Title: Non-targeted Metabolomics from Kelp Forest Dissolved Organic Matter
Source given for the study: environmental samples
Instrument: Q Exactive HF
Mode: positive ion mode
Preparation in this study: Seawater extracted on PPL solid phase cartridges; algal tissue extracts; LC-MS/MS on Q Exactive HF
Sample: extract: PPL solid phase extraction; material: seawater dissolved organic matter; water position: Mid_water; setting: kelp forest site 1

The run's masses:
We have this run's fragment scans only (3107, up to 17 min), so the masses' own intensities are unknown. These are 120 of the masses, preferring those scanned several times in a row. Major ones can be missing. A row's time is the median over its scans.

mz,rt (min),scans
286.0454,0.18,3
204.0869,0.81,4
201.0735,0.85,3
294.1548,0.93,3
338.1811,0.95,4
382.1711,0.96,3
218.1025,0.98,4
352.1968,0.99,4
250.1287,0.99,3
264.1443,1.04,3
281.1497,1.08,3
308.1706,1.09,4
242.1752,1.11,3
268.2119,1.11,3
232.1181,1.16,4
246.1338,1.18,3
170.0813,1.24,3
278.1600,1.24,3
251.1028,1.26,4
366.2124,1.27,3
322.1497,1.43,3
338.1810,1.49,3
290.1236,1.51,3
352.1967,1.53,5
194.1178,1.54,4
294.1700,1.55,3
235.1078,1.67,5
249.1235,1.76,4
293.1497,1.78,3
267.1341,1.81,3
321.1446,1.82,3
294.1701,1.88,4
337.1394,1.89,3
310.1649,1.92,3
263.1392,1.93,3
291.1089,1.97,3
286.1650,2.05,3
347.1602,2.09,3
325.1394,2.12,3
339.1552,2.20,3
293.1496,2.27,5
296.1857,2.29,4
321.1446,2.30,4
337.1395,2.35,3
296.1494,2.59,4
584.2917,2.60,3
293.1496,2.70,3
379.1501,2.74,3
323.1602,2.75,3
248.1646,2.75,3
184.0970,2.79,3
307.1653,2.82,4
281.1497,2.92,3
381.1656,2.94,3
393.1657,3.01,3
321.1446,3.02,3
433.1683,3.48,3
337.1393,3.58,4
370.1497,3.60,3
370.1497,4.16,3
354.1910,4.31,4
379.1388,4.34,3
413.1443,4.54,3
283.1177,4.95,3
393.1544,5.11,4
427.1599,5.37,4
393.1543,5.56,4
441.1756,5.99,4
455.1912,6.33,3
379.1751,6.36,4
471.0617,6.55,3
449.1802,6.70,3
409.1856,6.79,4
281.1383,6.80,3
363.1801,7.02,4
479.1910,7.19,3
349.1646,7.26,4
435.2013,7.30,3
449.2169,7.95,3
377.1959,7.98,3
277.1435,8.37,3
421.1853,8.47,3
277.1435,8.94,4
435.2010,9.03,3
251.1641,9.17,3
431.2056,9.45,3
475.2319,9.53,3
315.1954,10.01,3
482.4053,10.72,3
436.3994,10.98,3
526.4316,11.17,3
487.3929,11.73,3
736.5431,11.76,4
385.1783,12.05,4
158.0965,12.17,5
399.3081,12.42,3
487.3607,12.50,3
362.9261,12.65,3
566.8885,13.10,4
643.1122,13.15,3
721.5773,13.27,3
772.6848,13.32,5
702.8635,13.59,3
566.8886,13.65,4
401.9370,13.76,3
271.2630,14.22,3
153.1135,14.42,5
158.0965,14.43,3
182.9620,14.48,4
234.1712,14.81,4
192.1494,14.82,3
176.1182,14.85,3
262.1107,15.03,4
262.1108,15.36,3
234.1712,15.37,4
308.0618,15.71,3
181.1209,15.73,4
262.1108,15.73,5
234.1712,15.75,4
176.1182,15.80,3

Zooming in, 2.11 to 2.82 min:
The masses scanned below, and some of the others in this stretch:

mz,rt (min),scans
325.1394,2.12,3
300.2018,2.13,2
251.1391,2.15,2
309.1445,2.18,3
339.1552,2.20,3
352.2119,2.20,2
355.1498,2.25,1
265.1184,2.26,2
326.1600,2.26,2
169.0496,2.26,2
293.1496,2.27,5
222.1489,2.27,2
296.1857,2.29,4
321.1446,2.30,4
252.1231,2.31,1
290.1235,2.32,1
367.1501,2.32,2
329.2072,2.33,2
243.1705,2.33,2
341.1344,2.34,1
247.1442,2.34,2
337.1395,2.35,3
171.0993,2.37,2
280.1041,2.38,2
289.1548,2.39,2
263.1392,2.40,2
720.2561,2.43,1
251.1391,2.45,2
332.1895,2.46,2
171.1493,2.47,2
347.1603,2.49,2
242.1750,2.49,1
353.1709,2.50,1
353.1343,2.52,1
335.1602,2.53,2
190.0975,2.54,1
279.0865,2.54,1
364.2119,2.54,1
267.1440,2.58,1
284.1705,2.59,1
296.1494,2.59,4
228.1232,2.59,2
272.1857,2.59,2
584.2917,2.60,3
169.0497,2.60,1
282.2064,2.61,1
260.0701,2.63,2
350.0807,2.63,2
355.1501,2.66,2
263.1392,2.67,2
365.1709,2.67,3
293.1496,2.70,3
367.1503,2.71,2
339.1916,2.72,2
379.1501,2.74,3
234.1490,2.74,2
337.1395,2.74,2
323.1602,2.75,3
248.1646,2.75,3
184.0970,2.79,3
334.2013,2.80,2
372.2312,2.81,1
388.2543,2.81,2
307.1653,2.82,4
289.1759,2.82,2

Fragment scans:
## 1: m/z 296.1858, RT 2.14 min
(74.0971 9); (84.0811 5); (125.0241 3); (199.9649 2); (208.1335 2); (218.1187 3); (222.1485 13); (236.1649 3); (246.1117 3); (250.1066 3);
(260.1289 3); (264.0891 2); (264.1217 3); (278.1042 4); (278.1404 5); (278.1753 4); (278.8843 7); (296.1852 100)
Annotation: Composition C16H26NO4+; not identified further.
Fragment ions:
  296.1852: C16H26NO4+ (precursor)
  278.1753: C16H24NO3+ loss of H2O
  236.1649: C14H22NO2+ loss of C2H4O2
  222.1485: C13H20NO2+ loss of C3H6O2
  218.1187: C13H16NO2+
  208.1335: C12H18NO2+ loss of C4H8O2
  125.0241: C6H5O3+ loss of C10H21NO
  84.0811: C5H10N+
  74.0971: C4H12N+

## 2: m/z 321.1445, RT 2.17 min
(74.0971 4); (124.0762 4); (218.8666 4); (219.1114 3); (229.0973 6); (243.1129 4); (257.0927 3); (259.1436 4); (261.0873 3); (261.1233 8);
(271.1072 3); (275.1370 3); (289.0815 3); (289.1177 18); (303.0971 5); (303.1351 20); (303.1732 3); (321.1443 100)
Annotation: Composition C16H21N2O5+; not identified further.
Fragment ions:
  321.1443: C16H21N2O5+ (precursor)
  303.1351: C16H19N2O4+ loss of H2O
  271.1072: C15H15N2O3+
  261.1233: C14H17N2O3+ loss of C2H4O2
  261.0873: C13H13N2O4+ loss of C3H8O
  259.1436: C15H19N2O2+ loss of CH2O3
  257.0927: C14H13N2O3+
  243.1129: C14H15N2O2+ loss of C2H6O3
  229.0973: C13H13N2O2+ loss of C3H8O3
  124.0762: C7H10NO+ loss of C9H11NO4
  74.0971: C4H12N+

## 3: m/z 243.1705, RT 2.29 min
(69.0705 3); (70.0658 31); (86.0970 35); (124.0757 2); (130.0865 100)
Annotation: Likely formula C12H22N2O3 ([M+H]+, ion C12H23N2O3+).
Fragment ions:
  130.0865: C6H12NO2+ loss of C6H11NO
  86.0970: C5H12N+ loss of C7H11NO3
  70.0658: C4H8N+ loss of C8H15NO3

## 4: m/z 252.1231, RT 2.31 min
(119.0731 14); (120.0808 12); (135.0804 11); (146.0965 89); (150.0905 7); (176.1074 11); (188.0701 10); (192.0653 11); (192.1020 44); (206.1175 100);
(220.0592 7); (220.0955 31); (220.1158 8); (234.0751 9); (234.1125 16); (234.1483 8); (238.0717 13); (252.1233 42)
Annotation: Likely formula C13H17NO4 ([M+H]+, ion C13H18NO4+). Class: Carboxylic acids and derivatives.
Fragment ions:
  252.1233: C13H18NO4+ (precursor)
  234.1125: C13H16NO3+ loss of H2O
  206.1175: C12H16NO2+ loss of CH2O2
  192.1020: C11H14NO2+ loss of C2H4O2
  192.0653: C10H10NO3+ loss of C3H8O
  188.0701: C11H10NO2+
  176.1074: C11H14NO+ loss of C2H4O3
  146.0965: C10H12N+ loss of C3H6O4
  135.0804: C9H11O+ loss of C4H7NO3
  120.0808: C8H10N+ loss of C5H8O4
  119.0731: C8H9N+•

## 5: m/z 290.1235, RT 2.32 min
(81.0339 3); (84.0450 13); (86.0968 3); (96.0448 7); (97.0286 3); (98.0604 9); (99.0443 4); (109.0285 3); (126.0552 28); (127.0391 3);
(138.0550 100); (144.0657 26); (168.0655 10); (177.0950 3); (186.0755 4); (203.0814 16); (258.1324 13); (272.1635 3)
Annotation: Composition C12H20NO7+; not identified further. Class: Organooxygen compounds.
Candidates for C12H19NO7 [M+H]+, with the chance of each:
  C=C(C)C(=O)OC1OC(CO)C(O)C(O)C1NC(C)=O (13%)
  CC(=O)N(C(=O)C1CC1)C1C(O)OC(CO)C(O)C1O (in silico) (4%)
  C=C(C)C(=O)OCC1OC(O)C(NC(C)=O)C(O)C1O (3%)
  none of these (80%)
Fragment ions:
  186.0755: C8H12NO4+ loss of C4H8O3
  168.0655: C8H10NO3+ loss of C4H10O4
  144.0657: C6H10NO3+ loss of C6H10O4
  138.0550: C7H8NO2+ loss of C5H12O5
  126.0552: C6H8NO2+ loss of C6H12O5
  99.0443: C5H7O2+ loss of C7H13NO5
  98.0604: C5H8NO+ loss of C7H12O6
  96.0448: C5H6NO+ loss of C7H14O6
  84.0450: C4H6NO+

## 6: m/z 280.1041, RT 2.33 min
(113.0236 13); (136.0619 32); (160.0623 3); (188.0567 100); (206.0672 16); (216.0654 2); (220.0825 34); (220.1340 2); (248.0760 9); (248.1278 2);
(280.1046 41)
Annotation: Likely formula C11H13N5O4 ([M+H]+, ion C11H14N5O4+). Class: Carboxylic acids and derivatives.
Candidates for C11H13N5O4 [M+H]+, with the chance of each:
  COC(=O)CC(Nc1ncnc2nc[nH]c12)C(=O)OC (in silico) (17%)
  none of these (83%)
Fragment ions:
  280.1046: C11H14N5O4+ (precursor)
  220.0825: C9H10N5O2+ loss of C2H4O2
  206.0672: C8H8N5O2+ loss of C3H6O2
  188.0567: C8H6N5O+ loss of C3H8O3
  136.0619: C5H6N5+ loss of C6H8O4
  113.0236: C5H5O3+ loss of C6H9N5O

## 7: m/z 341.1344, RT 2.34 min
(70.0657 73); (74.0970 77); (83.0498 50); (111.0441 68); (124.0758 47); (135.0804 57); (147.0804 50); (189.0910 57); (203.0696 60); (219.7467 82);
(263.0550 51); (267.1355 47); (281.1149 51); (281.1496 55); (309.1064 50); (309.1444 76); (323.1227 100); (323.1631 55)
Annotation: Tentative composition C15H21N2O7+.
Fragment ions:
  263.0550: C13H11O6+
  203.0696: C12H11O3+ loss of C3H10N2O4
  189.0910: C12H13O2+ loss of C3H8N2O5
  147.0804: C10H11O+ loss of C5H10N2O6
  135.0804: C9H11O+
  124.0758: C7H10NO+
  111.0441: C6H7O2+
  83.0498: C5H7O+
  74.0970: C4H12N+
  70.0657: C4H8N+

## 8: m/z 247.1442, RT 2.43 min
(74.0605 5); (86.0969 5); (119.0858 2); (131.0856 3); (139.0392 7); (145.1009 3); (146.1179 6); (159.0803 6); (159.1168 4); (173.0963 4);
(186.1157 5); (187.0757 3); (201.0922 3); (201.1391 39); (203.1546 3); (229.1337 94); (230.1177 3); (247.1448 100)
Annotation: Composition C14H19N2O2+; not identified further.
Fragment ions:
  247.1448: C14H19N2O2+ (precursor)
  229.1337: C14H17N2O+ loss of H2O
  201.1391: C13H17N2+ loss of CH2O2
  173.0963: C12H13O+ loss of C2H6N2O
  159.1168: C12H15+ loss of C2H4N2O2
  159.0803: C11H11O+ loss of C3H8N2O
  86.0969: C5H12N+ loss of C9H7NO2
  74.0605: C3H8NO+ loss of C11H11NO

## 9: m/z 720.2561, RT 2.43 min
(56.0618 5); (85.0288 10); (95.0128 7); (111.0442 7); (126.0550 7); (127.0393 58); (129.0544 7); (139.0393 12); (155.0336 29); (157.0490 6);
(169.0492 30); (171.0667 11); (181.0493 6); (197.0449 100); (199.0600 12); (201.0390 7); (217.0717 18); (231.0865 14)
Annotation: Likely formula C27H42O21 ([M+NH4]+, ion C27H46NO21+).
Fragment ions:
  231.0865: C10H15O6+
  217.0717: C9H13O6+
  201.0390: C8H9O6+
  199.0600: C9H11O5+
  197.0449: C9H9O5+
  181.0493: C9H9O4+
  169.0492: C8H9O4+
  157.0490: C7H9O4+
  155.0336: C7H7O4+
  139.0393: C7H7O3+
  129.0544: C6H9O3+
  127.0393: C6H7O3+
  111.0442: C6H7O2+
  95.0128: C5H3O2+
  85.0288: C4H5O2+

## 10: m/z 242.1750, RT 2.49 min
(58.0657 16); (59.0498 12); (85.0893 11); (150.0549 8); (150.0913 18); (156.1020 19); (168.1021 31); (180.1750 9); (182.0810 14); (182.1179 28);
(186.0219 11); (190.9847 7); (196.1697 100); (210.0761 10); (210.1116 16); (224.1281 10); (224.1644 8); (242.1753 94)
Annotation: Likely formula C13H23NO3 ([M+H]+, ion C13H24NO3+).
Fragment ions:
  242.1753: C13H24NO3+ (precursor)
  224.1644: C13H22NO2+ loss of H2O
  196.1697: C12H22NO+ loss of CH2O2
  182.1179: C10H16NO2+ loss of C3H8O
  180.1750: C12H22N+ loss of CH2O3
  168.1021: C9H14NO2+ loss of C4H10O
  156.1020: C8H14NO2+ loss of C5H10O
  59.0498: C3H7O+ loss of C10H17NO2
  58.0657: C3H8N+ loss of C10H16O3

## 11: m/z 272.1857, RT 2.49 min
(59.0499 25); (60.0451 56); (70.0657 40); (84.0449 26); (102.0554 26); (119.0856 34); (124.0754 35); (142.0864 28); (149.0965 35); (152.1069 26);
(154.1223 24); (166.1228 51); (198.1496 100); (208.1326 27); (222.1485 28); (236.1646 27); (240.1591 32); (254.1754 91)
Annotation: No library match. No formula scored well. Neutral losses: H2O to 254.1754, CH4O to 240.1591, 2 H2O to 236.1646. Fragments with one fitting formula: 166.1228 C10H16NO+, 152.1069 C9H14NO+, 142.0864 C7H12NO2+, 102.0554 C4H8NO2+, 84.0449 C4H6NO+, 70.0657 C4H8N+. Commonly read as 84.0449 (glutamate or glutamine fragment), 70.0657 (proline immonium), though other structures fit.

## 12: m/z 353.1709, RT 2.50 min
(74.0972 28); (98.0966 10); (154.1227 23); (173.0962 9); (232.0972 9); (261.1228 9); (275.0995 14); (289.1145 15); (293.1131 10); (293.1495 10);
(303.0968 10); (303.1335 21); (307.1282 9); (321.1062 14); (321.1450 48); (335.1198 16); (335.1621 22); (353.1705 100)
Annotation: Likely formula C17H24N2O6 ([M+H]+, ion C17H25N2O6+).
Fragment ions:
  353.1705: C17H25N2O6+ (precursor)
  321.1450: C16H21N2O5+ loss of CH4O
  303.1335: C16H19N2O4+
  293.1495: C15H21N2O4+ loss of C2H4O2
  293.1131: C14H17N2O5+ loss of C3H8O
  232.0972: C13H14NO3+ loss of C4H11NO3
  173.0962: C12H13O+ loss of C5H12N2O5
  154.1227: C9H16NO+ loss of C8H9NO5
  98.0966: C6H12N+
  74.0972: C4H12N+

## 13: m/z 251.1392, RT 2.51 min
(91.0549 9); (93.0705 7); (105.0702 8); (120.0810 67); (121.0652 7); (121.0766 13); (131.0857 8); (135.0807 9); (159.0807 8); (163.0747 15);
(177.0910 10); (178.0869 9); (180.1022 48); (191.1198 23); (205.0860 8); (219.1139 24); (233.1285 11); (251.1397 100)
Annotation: Tentative composition C13H19N2O3+. This scan alone may not settle the call.
Fragment ions:
  251.1397: C13H19N2O3+ (precursor)
  233.1285: C13H17N2O2+ loss of H2O
  219.1139: C12H15N2O2+ loss of CH4O
  205.0860: C12H13O3+ loss of CH6N2
  180.1022: C10H14NO2+ loss of C3H5NO
  178.0869: C10H12NO2+ loss of C3H7NO
  177.0910: C11H13O2+ loss of C2H6N2O
  163.0747: C10H11O2+ loss of C3H8N2O
  159.0807: C11H11O+ loss of C2H8N2O2
  135.0807: C9H11O+ loss of C4H8N2O2
  131.0857: C10H11+ loss of C3H8N2O3
  121.0766: C7H9N2+ loss of C6H10O3
  121.0652: C8H9O+ loss of C5H10N2O2
  120.0810: C8H10N+ loss of C5H9NO3
  105.0702: C8H9+ loss of C5H10N2O3
  93.0705: C7H9+ loss of C6H10N2O3
  91.0549: C7H7+ loss of C6H12N2O3

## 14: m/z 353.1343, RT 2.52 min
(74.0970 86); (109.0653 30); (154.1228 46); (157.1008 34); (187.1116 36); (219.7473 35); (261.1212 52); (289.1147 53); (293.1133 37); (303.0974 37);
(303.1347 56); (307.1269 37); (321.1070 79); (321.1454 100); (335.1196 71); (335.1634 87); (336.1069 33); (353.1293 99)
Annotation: Tentative composition C16H21N2O7+.

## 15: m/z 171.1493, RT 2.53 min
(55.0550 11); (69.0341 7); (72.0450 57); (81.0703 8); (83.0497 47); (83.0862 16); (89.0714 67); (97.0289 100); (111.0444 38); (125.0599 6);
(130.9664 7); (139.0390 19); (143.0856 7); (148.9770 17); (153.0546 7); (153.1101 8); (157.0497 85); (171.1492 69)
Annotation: Tentative composition C9H19N2O+.

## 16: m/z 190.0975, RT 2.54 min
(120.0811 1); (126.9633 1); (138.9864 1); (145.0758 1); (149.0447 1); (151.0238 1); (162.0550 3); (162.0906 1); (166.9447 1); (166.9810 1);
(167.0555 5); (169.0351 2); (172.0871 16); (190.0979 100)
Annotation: Likely formula C10H11N3O ([M+H]+, ion C10H12N3O+).
Fragment ions:
  190.0979: C10H12N3O+ (precursor)
  172.0871: C10H10N3+ loss of H2O
  145.0758: C9H9N2+ loss of CH3NO
  120.0811: C8H10N+ loss of C2H2N2O

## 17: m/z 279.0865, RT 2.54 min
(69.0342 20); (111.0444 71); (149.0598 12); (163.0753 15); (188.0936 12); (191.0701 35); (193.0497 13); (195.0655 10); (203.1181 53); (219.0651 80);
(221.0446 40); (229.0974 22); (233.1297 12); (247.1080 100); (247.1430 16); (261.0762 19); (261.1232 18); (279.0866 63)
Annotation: Composition C14H15O6+; not identified further.
Fragment ions:
  279.0866: C14H15O6+ (precursor)
  261.0762: C14H13O5+ loss of H2O
  221.0446: C11H9O5+ loss of C3H6O
  219.0651: C12H11O4+ loss of C2H4O2
  195.0655: C10H11O4+ loss of C4H4O2
  193.0497: C10H9O4+ loss of C4H6O2
  191.0701: C11H11O3+ loss of C3H4O3
  163.0753: C10H11O2+ loss of C4H4O4
  149.0598: C9H9O2+ loss of C5H6O4
  111.0444: C6H7O2+ loss of C8H8O4
  69.0342: C4H5O+

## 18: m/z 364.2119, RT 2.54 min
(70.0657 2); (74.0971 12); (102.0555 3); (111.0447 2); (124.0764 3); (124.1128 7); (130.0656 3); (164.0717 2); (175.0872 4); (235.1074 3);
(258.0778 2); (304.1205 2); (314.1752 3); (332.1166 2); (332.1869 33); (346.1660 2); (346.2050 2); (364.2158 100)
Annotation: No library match. No formula scored well. Neutral losses: CH4O to 332.1869. Fragments with one fitting formula: 130.0656 C9H8N+, 124.1128 C8H14N+, 124.0764 C7H10NO+, 111.0447 C6H7O2+, 102.0555 C4H8NO2+, 70.0657 C4H8N+.

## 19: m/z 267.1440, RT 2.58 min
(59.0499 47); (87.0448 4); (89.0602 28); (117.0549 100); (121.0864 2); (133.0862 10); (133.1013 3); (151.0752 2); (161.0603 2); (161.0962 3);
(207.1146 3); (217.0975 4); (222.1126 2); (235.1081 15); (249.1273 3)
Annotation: Likely formula C11H22O7 ([M+H]+, ion C11H23O7+). Class: Carboxylic acids and derivatives.
Fragment ions:
  133.0862: C6H13O3+ loss of C5H10O4
  117.0549: C5H9O3+ loss of C6H14O4
  89.0602: C4H9O2+ loss of C7H14O5
  87.0448: C4H7O2+ loss of C7H16O5
  59.0499: C3H7O+

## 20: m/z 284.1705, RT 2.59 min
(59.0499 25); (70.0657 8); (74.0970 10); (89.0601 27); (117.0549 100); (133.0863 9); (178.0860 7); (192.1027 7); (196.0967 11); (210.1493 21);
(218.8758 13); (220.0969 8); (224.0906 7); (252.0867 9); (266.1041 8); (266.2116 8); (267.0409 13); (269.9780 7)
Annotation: Comes out with scan 19, and together they fit one molecule, C11H22O7, as [M+H]+ there and [M+NH4]+ here. [M+NH4]+ of C11H22O7; best candidate, uncertain: COC(=O)COCCOCCOCCOCCO. This scan alone may not settle the call.
Candidates for C11H22O7 [M+NH4]+, with the chance of each:
  COC(=O)COCCOCCOCCOCCO (63%)
  none of these (37%)
Fragment ions:
  196.0967: C10H14NO3+
  133.0863: C6H13O3+ loss of C5H13NO4
  117.0549: C5H9O3+
  89.0601: C4H9O2+ loss of C7H17NO5
  59.0499: C3H7O+

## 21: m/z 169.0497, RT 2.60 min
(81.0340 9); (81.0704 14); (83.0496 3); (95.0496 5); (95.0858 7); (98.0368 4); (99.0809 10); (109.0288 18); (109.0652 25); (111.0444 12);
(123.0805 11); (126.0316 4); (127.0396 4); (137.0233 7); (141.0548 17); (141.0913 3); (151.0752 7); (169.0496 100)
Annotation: Composition C8H9O4+; not identified further.
Fragment ions:
  169.0496: C8H9O4+ (precursor)
  141.0548: C7H9O3+ loss of CO
  137.0233: C7H5O3+ loss of CH4O
  127.0396: C6H7O3+ loss of C2H2O
  126.0316: C6H6O3+•
  111.0444: C6H7O2+ loss of C2H2O2
  109.0288: C6H5O2+ loss of C2H4O2
  95.0496: C6H7O+ loss of C2H2O3
  83.0496: C5H7O+ loss of C3H2O3
  81.0704: C6H9+ loss of C2O4
  81.0340: C5H5O+ loss of C3H4O3

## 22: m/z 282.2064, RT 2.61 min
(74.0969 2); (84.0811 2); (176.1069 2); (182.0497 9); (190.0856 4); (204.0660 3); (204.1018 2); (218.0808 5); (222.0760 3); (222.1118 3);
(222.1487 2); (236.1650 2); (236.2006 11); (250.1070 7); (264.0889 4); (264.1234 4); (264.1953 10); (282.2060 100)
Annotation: Composition C16H28NO3+; not identified further.

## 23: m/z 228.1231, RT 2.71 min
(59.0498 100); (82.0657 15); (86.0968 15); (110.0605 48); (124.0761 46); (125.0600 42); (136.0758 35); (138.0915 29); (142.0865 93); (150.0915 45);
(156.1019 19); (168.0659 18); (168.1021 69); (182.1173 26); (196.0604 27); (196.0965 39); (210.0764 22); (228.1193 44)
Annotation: Likely formula C11H17NO4 ([M+H]+, ion C11H18NO4+).
Fragment ions:
  196.0965: C10H14NO3+ loss of CH4O
  182.1173: C10H16NO2+ loss of CH2O2
  168.1021: C9H14NO2+ loss of C2H4O2
  168.0659: C8H10NO3+ loss of C3H8O
  156.1019: C8H14NO2+ loss of C3H4O2
  150.0915: C9H12NO+ loss of C2H6O3
  142.0865: C7H12NO2+ loss of C4H6O2
  138.0915: C8H12NO+ loss of C3H6O3
  136.0758: C8H10NO+ loss of C3H8O3
  125.0600: C7H9O2+ loss of C4H9NO2
  124.0761: C7H10NO+ loss of C4H8O3
  110.0605: C6H8NO+ loss of C5H10O3
  86.0968: C5H12N+ loss of C6H6O4
  82.0657: C5H8N+ loss of C6H10O4
  59.0498: C3H7O+ loss of C8H11NO3

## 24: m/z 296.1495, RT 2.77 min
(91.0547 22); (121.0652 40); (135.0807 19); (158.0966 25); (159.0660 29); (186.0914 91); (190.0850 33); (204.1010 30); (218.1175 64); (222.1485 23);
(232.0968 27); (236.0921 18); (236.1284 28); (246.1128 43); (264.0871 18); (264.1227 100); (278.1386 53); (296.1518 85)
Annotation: Likely formula C15H21NO5 ([M+H]+, ion C15H22NO5+). Class: Carboxylic acids and derivatives.
Fragment ions:
  296.1518: C15H22NO5+ (precursor)
  278.1386: C15H20NO4+ loss of H2O
  264.1227: C14H18NO4+ loss of CH4O
  246.1128: C14H16NO3+
  236.1284: C13H18NO3+ loss of C2H4O2
  236.0921: C12H14NO4+ loss of C3H8O
  232.0968: C13H14NO3+
  222.1485: C13H20NO2+ loss of C2H2O3
  218.1175: C13H16NO2+ loss of C2H6O3
  186.0914: C12H12NO+
  159.0660: C7H11O4+ loss of C8H11NO
  158.0966: C11H12N+ loss of C4H10O5
  135.0807: C9H11O+ loss of C6H11NO4
  121.0652: C8H9O+ loss of C7H13NO4
  91.0547: C7H7+

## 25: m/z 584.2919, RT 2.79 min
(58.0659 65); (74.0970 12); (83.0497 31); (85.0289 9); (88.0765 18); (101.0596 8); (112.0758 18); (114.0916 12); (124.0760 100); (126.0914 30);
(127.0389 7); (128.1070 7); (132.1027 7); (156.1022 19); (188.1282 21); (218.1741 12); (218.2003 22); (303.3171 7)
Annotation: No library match. No formula scored well. Fragments with one fitting formula: 156.1022 C8H14NO2+, 128.1070 C7H14NO+, 127.0389 C6H7O3+, 126.0914 C7H12NO+, 124.0760 C7H10NO+, 114.0916 C6H12NO+, 112.0758 C6H10NO+, 101.0596 C5H9O2+, 85.0289 C4H5O2+, 83.0497 C5H7O+, 74.0970 C4H12N+.

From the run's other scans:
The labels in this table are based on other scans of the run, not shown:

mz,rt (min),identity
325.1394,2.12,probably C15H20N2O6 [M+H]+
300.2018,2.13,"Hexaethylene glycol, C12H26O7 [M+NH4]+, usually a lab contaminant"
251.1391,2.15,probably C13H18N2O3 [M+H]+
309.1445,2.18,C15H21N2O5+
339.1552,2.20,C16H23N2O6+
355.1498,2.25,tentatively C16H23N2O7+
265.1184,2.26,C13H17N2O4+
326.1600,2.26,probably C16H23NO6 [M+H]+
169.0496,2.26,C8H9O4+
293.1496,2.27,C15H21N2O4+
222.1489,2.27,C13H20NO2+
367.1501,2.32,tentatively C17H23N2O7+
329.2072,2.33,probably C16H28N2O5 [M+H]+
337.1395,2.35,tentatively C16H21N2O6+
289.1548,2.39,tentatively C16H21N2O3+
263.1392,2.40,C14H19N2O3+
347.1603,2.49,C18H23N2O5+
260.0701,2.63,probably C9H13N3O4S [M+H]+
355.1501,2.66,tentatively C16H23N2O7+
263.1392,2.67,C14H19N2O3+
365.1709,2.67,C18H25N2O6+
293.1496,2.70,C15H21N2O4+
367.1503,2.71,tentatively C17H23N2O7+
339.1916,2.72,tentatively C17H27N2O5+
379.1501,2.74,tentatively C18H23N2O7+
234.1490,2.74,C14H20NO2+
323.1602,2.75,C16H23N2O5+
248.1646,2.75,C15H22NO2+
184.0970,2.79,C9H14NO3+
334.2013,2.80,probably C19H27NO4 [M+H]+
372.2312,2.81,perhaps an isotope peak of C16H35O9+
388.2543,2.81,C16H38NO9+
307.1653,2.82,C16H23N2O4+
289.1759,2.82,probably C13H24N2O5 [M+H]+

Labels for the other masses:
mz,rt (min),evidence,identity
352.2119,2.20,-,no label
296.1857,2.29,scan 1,C16H26NO4+
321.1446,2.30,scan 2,C16H21N2O5+
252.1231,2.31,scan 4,probably C13H17NO4 [M+H]+
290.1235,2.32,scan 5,C12H20NO7+
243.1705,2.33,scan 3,probably C12H22N2O3 [M+H]+
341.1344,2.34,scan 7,tentatively C15H21N2O7+
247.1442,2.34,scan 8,C14H19N2O2+
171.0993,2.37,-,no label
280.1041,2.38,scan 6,probably C11H13N5O4 [M+H]+
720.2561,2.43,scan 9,probably C27H42O21 [M+NH4]+
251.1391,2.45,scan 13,tentatively C13H19N2O3+
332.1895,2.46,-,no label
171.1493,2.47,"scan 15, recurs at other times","tentatively C9H19N2O+ (perhaps background, or a peak's tail)"
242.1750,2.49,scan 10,probably C13H23NO3 [M+H]+
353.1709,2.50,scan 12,probably C17H24N2O6 [M+H]+
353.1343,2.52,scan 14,tentatively C16H21N2O7+
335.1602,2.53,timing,probably [M+H-H2O]+ of the molecule that gives 353.1709 (C17H24N2O6)
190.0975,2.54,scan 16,probably C10H11N3O [M+H]+
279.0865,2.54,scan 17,C14H15O6+
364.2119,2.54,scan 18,no label
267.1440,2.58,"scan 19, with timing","probably [M+H]+ of the molecule that gives 284.1705 (tentatively COC(=O)COCCOCCOCCOCCO), usually a lab contaminant"
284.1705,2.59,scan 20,"tentatively COC(=O)COCCOCCOCCOCCO, C11H22O7 [M+NH4]+, usually a lab contaminant"
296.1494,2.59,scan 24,probably C15H21NO5 [M+H]+
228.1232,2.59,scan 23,probably C11H17NO4 [M+H]+
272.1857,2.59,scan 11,no label
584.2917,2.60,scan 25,no label
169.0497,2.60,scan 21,C8H9O4+
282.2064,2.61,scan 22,probably C16H28NO3+
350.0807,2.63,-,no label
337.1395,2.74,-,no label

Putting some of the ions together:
- At 2.50 min, 2 masses probably come from one molecule, C17H24N2O6: 353.1709 [M+H]+ and 335.1602 [M+H-H2O]+.
- At 2.59 min, 2 masses probably come from one molecule, tentatively COC(=O)COCCOCCOCCOCCO (C11H22O7), usually a lab contaminant: 284.1705 [M+NH4]+ and 267.1440 [M+H]+.